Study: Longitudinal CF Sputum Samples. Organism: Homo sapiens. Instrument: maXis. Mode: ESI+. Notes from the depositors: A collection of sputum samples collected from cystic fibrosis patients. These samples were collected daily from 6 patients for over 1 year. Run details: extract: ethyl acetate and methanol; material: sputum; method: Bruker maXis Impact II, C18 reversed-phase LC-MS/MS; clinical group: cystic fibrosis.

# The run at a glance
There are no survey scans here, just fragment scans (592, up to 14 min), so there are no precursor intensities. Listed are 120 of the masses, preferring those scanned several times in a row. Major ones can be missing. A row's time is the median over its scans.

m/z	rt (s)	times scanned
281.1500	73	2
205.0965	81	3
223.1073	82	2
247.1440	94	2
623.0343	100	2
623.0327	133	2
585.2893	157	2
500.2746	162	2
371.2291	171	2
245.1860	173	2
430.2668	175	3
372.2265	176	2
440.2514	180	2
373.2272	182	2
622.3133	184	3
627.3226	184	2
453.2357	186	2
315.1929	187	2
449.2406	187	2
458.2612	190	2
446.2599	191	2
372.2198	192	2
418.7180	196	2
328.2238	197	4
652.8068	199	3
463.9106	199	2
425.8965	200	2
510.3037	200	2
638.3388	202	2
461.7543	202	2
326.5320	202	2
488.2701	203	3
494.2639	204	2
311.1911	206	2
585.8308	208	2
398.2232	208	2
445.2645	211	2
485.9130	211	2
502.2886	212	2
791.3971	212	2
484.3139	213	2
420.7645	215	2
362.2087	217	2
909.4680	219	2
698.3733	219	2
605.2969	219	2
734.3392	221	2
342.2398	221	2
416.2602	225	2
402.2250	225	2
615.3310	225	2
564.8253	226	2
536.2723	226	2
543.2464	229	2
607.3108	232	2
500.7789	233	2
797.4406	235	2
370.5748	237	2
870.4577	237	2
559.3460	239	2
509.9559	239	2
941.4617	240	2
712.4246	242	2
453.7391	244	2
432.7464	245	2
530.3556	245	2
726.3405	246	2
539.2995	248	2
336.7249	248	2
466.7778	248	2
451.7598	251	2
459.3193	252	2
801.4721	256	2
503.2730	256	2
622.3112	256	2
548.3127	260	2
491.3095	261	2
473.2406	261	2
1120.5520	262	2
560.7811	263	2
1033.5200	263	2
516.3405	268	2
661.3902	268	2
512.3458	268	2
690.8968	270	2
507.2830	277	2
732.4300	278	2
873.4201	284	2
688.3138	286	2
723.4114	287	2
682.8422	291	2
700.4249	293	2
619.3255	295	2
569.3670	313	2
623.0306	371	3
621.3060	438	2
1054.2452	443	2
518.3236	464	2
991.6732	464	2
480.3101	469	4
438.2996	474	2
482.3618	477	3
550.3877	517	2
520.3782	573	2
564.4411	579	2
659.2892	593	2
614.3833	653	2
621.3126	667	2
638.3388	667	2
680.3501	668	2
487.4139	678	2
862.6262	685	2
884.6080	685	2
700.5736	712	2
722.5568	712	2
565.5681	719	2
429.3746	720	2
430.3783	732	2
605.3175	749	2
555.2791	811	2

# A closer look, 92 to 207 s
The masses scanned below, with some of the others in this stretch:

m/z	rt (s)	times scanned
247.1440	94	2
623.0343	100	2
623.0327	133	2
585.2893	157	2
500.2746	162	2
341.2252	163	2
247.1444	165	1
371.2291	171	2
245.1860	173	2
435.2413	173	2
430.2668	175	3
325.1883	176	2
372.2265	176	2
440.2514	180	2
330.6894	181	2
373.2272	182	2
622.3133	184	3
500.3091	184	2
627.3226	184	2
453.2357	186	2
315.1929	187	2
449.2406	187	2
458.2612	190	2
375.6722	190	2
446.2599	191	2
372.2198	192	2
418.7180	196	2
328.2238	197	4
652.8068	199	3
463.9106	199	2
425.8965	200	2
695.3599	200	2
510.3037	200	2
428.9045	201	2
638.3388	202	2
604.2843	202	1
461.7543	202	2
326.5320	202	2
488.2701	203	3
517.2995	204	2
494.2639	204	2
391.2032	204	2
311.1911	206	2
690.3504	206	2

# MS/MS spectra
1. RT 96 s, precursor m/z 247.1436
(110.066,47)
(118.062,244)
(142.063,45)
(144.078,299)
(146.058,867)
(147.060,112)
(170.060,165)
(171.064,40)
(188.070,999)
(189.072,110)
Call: Tentative composition C14H19N2O2+. This scan alone may not settle the call. Some main peaks are unassigned, so the spectrum may be mixed.

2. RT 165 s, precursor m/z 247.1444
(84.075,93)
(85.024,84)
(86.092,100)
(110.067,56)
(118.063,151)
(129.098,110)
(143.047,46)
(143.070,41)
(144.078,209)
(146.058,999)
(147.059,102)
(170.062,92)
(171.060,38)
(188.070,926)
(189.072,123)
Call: Losses from the precursor: C3H9N to 188.070. Ion formula C14H19N2O2+; adduct and structure open. This scan alone may not settle the call. Some main peaks are unassigned, so the spectrum may be mixed.

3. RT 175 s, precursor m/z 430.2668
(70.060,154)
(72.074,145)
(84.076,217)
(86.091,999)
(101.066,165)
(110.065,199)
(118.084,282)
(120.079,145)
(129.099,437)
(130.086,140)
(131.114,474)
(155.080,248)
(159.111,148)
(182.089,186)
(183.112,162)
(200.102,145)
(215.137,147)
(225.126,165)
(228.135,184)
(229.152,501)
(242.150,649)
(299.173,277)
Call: Assigned product ions: 225.126 C16H17O+, 200.102 C8H14N3O3+, 183.112 C9H15N2O2+, 130.086 C6H12NO2+. Tentative composition C19H36N5O6+. Confidence 0.58.

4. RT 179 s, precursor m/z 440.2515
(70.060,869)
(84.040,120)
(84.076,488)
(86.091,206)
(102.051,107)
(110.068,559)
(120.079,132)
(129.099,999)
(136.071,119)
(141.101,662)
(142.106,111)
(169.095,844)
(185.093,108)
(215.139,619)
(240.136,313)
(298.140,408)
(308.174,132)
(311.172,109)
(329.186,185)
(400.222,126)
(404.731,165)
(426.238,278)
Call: Tentative composition C20H34N5O6+. This spectrum alone may not be enough to confirm it.

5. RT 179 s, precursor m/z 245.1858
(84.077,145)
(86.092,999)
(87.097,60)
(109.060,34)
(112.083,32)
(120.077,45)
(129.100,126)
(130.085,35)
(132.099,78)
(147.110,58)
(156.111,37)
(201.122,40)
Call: Tentative composition C12H25N2O3+. This scan alone may not settle the call. Some main peaks are unassigned, so the spectrum may be mixed.

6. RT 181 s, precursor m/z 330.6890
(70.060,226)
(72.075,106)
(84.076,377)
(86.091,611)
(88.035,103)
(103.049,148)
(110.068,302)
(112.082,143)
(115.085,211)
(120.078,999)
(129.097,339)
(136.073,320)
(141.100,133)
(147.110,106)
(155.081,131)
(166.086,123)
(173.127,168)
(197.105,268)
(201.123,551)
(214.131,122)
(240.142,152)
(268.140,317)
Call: Fragments with one fitting formula: 103.049 C3H7N2O2+. Formula: undetermined. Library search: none.

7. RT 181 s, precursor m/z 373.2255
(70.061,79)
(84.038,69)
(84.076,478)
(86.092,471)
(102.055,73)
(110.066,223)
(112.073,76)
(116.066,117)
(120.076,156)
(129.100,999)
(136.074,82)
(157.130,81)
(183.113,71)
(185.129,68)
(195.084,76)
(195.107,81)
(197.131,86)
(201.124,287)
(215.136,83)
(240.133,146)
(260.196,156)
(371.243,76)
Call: Fragments with one fitting formula: 102.055 C4H8NO2+. Formula: undetermined. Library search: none.

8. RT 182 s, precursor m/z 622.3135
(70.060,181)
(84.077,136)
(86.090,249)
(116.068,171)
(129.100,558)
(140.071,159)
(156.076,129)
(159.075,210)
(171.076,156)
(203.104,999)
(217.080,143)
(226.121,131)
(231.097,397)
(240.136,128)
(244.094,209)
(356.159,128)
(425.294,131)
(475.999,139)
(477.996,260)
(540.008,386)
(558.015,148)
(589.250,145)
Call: Fragments with one fitting formula: 159.075 C6H11N2O3+, 156.076 C6H10N3O2+. Formula: undetermined. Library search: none.

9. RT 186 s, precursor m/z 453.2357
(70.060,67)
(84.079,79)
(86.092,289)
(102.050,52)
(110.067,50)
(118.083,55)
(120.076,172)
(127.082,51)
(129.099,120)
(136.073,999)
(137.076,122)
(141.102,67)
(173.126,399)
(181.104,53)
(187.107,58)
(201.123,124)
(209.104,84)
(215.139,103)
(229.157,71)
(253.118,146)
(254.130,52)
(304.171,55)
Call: Assigned product ions: 253.118 C12H17N2O4+, 187.107 C8H15N2O3+, 141.102 C7H13N2O+. [M+H]+ of C21H32N4O7; a weak lead is CC(C)CC(NC(=O)C(N)CO)C(=O)NC(Cc1ccc(O)cc1)C(=O)NC(C)C(=O)O or something close to it. Confidence 0.52. Class: Polypeptides.
Ranked candidates for C21H32N4O7 [M+H]+:
- CC(C)CC(NC(=O)C(N)CO)C(=O)NC(Cc1ccc(O)cc1)C(=O)NC(C)C(=O)O 20%
- CCC(C)C(NC(=O)C(N)CO)C(=O)NC(Cc1ccc(O)cc1)C(=O)NC(C)C(=O)O (in silico) 5%
- not listed 75%

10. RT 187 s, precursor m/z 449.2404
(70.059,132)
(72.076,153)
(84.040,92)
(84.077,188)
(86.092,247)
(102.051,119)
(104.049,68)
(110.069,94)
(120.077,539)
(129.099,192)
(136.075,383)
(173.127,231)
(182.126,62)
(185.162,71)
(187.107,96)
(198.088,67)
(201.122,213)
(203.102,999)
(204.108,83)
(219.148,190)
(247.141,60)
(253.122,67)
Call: Peaks explained: 219.148 C13H19N2O+, 203.102 C8H15N2O4+, 187.107 C8H15N2O3+, 104.049 C7H6N+. Tentative composition C22H33N4O6+. Confidence 0.65.

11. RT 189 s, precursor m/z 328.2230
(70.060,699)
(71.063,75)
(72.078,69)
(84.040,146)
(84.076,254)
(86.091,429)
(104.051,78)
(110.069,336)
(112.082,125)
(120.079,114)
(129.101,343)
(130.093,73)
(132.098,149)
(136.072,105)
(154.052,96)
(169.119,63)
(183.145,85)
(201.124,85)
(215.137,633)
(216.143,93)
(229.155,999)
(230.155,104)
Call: Fragment formulas: 230.155 C15H20NO+, 229.155 C11H21N2O3+. C16H30N3O4+; most likely C16H29N3O4 as [M+H]+. No structure assigned.

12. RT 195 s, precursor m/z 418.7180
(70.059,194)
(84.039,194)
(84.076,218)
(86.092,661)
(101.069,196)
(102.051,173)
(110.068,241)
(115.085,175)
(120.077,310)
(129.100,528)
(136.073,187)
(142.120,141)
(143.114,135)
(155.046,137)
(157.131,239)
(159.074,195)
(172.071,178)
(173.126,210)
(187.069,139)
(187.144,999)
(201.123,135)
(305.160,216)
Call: Fragments with one fitting formula: 115.085 C5H11N2O+. Formula: undetermined. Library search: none.

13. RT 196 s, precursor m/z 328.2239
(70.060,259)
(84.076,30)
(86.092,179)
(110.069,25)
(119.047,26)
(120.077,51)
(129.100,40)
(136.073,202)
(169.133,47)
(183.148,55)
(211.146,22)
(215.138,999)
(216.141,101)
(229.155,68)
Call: Fragment formulas: 229.155 C11H21N2O3+, 183.148 C10H19N2O+. [M+H]+ of C16H29N3O4; a weak lead is Ile-Pro-Val, CCC(C)C(N)C(=O)N1CCCC1C(=O)NC(C(=O)O)C(C)C or something close to it. Confidence 0.52.
Ranked candidates for C16H29N3O4 [M+H]+:
- Ile-Pro-Val, CCC(C)C(N)C(=O)N1CCCC1C(=O)NC(C(=O)O)C(C)C 27%
- Leu-Pro-Val, CC(C)CC(N)C(=O)N1CCCC1C(=O)NC(C(=O)O)C(C)C 13%
- not listed 60%

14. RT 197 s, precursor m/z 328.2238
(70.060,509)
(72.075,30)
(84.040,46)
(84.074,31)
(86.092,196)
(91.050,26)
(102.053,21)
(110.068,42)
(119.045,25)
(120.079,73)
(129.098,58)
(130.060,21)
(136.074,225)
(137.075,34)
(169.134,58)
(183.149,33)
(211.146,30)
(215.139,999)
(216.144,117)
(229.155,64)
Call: [M+H]+ of C16H29N3O4; a weak lead is Ile-Pro-Val, CCC(C)C(N)C(=O)N1CCCC1C(=O)NC(C(=O)O)C(C)C or something close to it. Confidence 0.52.
Ranked candidates for C16H29N3O4 [M+H]+:
- Ile-Pro-Val, CCC(C)C(N)C(=O)N1CCCC1C(=O)NC(C(=O)O)C(C)C 27%
- Leu-Pro-Val, CC(C)CC(N)C(=O)N1CCCC1C(=O)NC(C(=O)O)C(C)C 13%
- not listed 60%

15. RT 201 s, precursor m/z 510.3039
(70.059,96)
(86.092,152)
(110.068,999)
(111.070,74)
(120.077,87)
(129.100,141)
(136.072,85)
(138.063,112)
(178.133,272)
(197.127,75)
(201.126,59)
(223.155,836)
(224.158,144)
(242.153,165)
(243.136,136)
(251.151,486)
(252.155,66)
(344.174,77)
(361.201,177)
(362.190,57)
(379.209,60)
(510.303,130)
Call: Fragments: 223.155 C11H19N4O+, 178.133 C10H16N3+. C23H40N7O6+; most likely C23H39N7O6 as [M+H]+. No structure assigned. Confidence 0.74.

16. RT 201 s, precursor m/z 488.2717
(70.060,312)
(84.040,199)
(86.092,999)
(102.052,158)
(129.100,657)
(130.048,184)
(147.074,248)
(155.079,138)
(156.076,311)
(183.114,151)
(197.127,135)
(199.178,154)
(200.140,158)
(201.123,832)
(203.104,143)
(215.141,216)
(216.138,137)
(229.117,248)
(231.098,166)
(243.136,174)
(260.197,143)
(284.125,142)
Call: C21H38N5O8+; most likely C21H37N5O8 as [M+H]+. No structure assigned. This scan alone may not settle the call. Confidence 0.73.

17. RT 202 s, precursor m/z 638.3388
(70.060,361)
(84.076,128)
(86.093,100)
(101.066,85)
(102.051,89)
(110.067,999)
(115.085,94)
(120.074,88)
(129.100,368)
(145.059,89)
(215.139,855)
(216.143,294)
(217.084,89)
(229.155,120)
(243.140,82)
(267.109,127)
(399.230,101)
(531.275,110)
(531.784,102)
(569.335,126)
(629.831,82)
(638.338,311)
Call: Fragments with one fitting formula: 145.059 C5H9N2O3+. Formula: undetermined. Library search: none.

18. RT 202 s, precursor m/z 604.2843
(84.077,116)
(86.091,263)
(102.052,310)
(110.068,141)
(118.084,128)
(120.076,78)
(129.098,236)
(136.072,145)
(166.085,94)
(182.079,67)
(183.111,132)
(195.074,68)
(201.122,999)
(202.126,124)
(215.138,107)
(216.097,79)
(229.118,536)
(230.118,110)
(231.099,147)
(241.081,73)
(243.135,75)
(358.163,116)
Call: Assigned product ions: 243.135 C11H19N2O4+, 241.081 C10H13N2O5+, 230.118 C14H16NO2+, 229.118 C10H17N2O4+, 216.097 C8H14N3O4+, 166.085 C9H12NO2+. [M+H]+ of C25H41N5O12; a weak lead is CC(C)C(NC(=O)C(N)CCC(=O)O)C(=O)NC(C(=O)NC(CCC(=O)O)C(=O)NC(CCC(=O)O)C(=O)O)C(C)C or something close to it. Confidence 0.50.
Ranked candidates for C25H41N5O12 [M+H]+:
- CC(C)C(NC(=O)C(N)CCC(=O)O)C(=O)NC(C(=O)NC(CCC(=O)O)C(=O)NC(CCC(=O)O)C(=O)O)C(C)C 40%
- CCC(C)C(N)C(=O)NC(CCC(=O)O)C(=O)NC(CCC(=O)O)C(=O)NC(C(=O)NC(CC(=O)O)C(=O)O)C(C)C 12%
- not listed 48%

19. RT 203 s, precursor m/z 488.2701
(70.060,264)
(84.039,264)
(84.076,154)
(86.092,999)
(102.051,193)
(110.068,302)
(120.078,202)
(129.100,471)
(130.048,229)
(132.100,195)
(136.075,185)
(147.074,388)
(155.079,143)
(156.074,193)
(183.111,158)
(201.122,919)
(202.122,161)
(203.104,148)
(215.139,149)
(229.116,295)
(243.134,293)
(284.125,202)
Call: Tentative composition C21H38N5O8+. This scan alone may not settle the call. Confidence 0.69.

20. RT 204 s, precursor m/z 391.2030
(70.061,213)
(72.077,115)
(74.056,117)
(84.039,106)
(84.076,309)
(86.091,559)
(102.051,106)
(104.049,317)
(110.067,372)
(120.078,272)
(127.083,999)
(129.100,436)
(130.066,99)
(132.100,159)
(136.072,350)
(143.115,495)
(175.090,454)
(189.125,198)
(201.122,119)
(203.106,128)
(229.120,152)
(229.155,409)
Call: Fragments with one fitting formula: 104.049 C7H6N+. Formula: undetermined. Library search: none.

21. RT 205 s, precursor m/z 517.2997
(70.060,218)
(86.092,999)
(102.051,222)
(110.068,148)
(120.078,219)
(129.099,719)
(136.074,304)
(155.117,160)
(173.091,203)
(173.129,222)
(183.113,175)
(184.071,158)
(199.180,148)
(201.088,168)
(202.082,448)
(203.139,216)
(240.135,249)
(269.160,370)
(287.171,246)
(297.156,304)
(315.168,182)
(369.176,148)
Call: C22H41N6O8+; most likely C22H40N6O8 as [M+H]+. No structure assigned. This scan alone may not settle the call. Confidence 0.84.

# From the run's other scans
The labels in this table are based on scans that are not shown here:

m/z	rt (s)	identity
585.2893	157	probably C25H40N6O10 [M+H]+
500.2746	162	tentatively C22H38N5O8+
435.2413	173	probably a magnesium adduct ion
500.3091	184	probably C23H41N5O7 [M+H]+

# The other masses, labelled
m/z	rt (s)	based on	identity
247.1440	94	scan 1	tentatively C14H19N2O2+ (the spectrum may be mixed)
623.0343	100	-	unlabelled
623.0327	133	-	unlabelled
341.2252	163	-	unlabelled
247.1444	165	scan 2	probably C14H19N2O2+ (the spectrum may be mixed)
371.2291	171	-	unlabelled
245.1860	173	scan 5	tentatively C12H25N2O3+ (the spectrum may be mixed)
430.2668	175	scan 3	tentatively C19H36N5O6+
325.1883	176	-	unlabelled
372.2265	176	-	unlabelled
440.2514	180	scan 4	tentatively C20H34N5O6+
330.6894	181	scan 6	unlabelled
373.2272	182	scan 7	unlabelled
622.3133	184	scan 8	unlabelled
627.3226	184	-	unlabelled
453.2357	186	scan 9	tentatively CC(C)CC(NC(=O)C(N)CO)C(=O)NC(Cc1ccc(O)cc1)C(=O)NC(C)C(=O)O or an isomer, C21H32N4O7 [M+H]+
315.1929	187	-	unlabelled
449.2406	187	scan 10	tentatively C22H33N4O6+
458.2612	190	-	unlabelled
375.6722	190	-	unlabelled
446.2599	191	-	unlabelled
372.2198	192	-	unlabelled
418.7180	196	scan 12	unlabelled
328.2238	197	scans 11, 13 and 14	tentatively Ile-Pro-Val or an isomer, C16H29N3O4 [M+H]+
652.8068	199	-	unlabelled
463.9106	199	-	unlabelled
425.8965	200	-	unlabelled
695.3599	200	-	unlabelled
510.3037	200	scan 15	probably C23H39N7O6 [M+H]+
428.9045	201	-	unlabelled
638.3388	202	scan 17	unlabelled
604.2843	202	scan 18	tentatively CC(C)C(NC(=O)C(N)CCC(=O)O)C(=O)NC(C(=O)NC(CCC(=O)O)C(=O)NC(CCC(=O)O)C(=O)O)C(C)C or an isomer, C25H41N5O12 [M+H]+
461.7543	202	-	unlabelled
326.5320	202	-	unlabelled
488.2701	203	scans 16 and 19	probably C21H37N5O8 [M+H]+
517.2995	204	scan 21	probably C22H40N6O8 [M+H]+
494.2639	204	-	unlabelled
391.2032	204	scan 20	unlabelled
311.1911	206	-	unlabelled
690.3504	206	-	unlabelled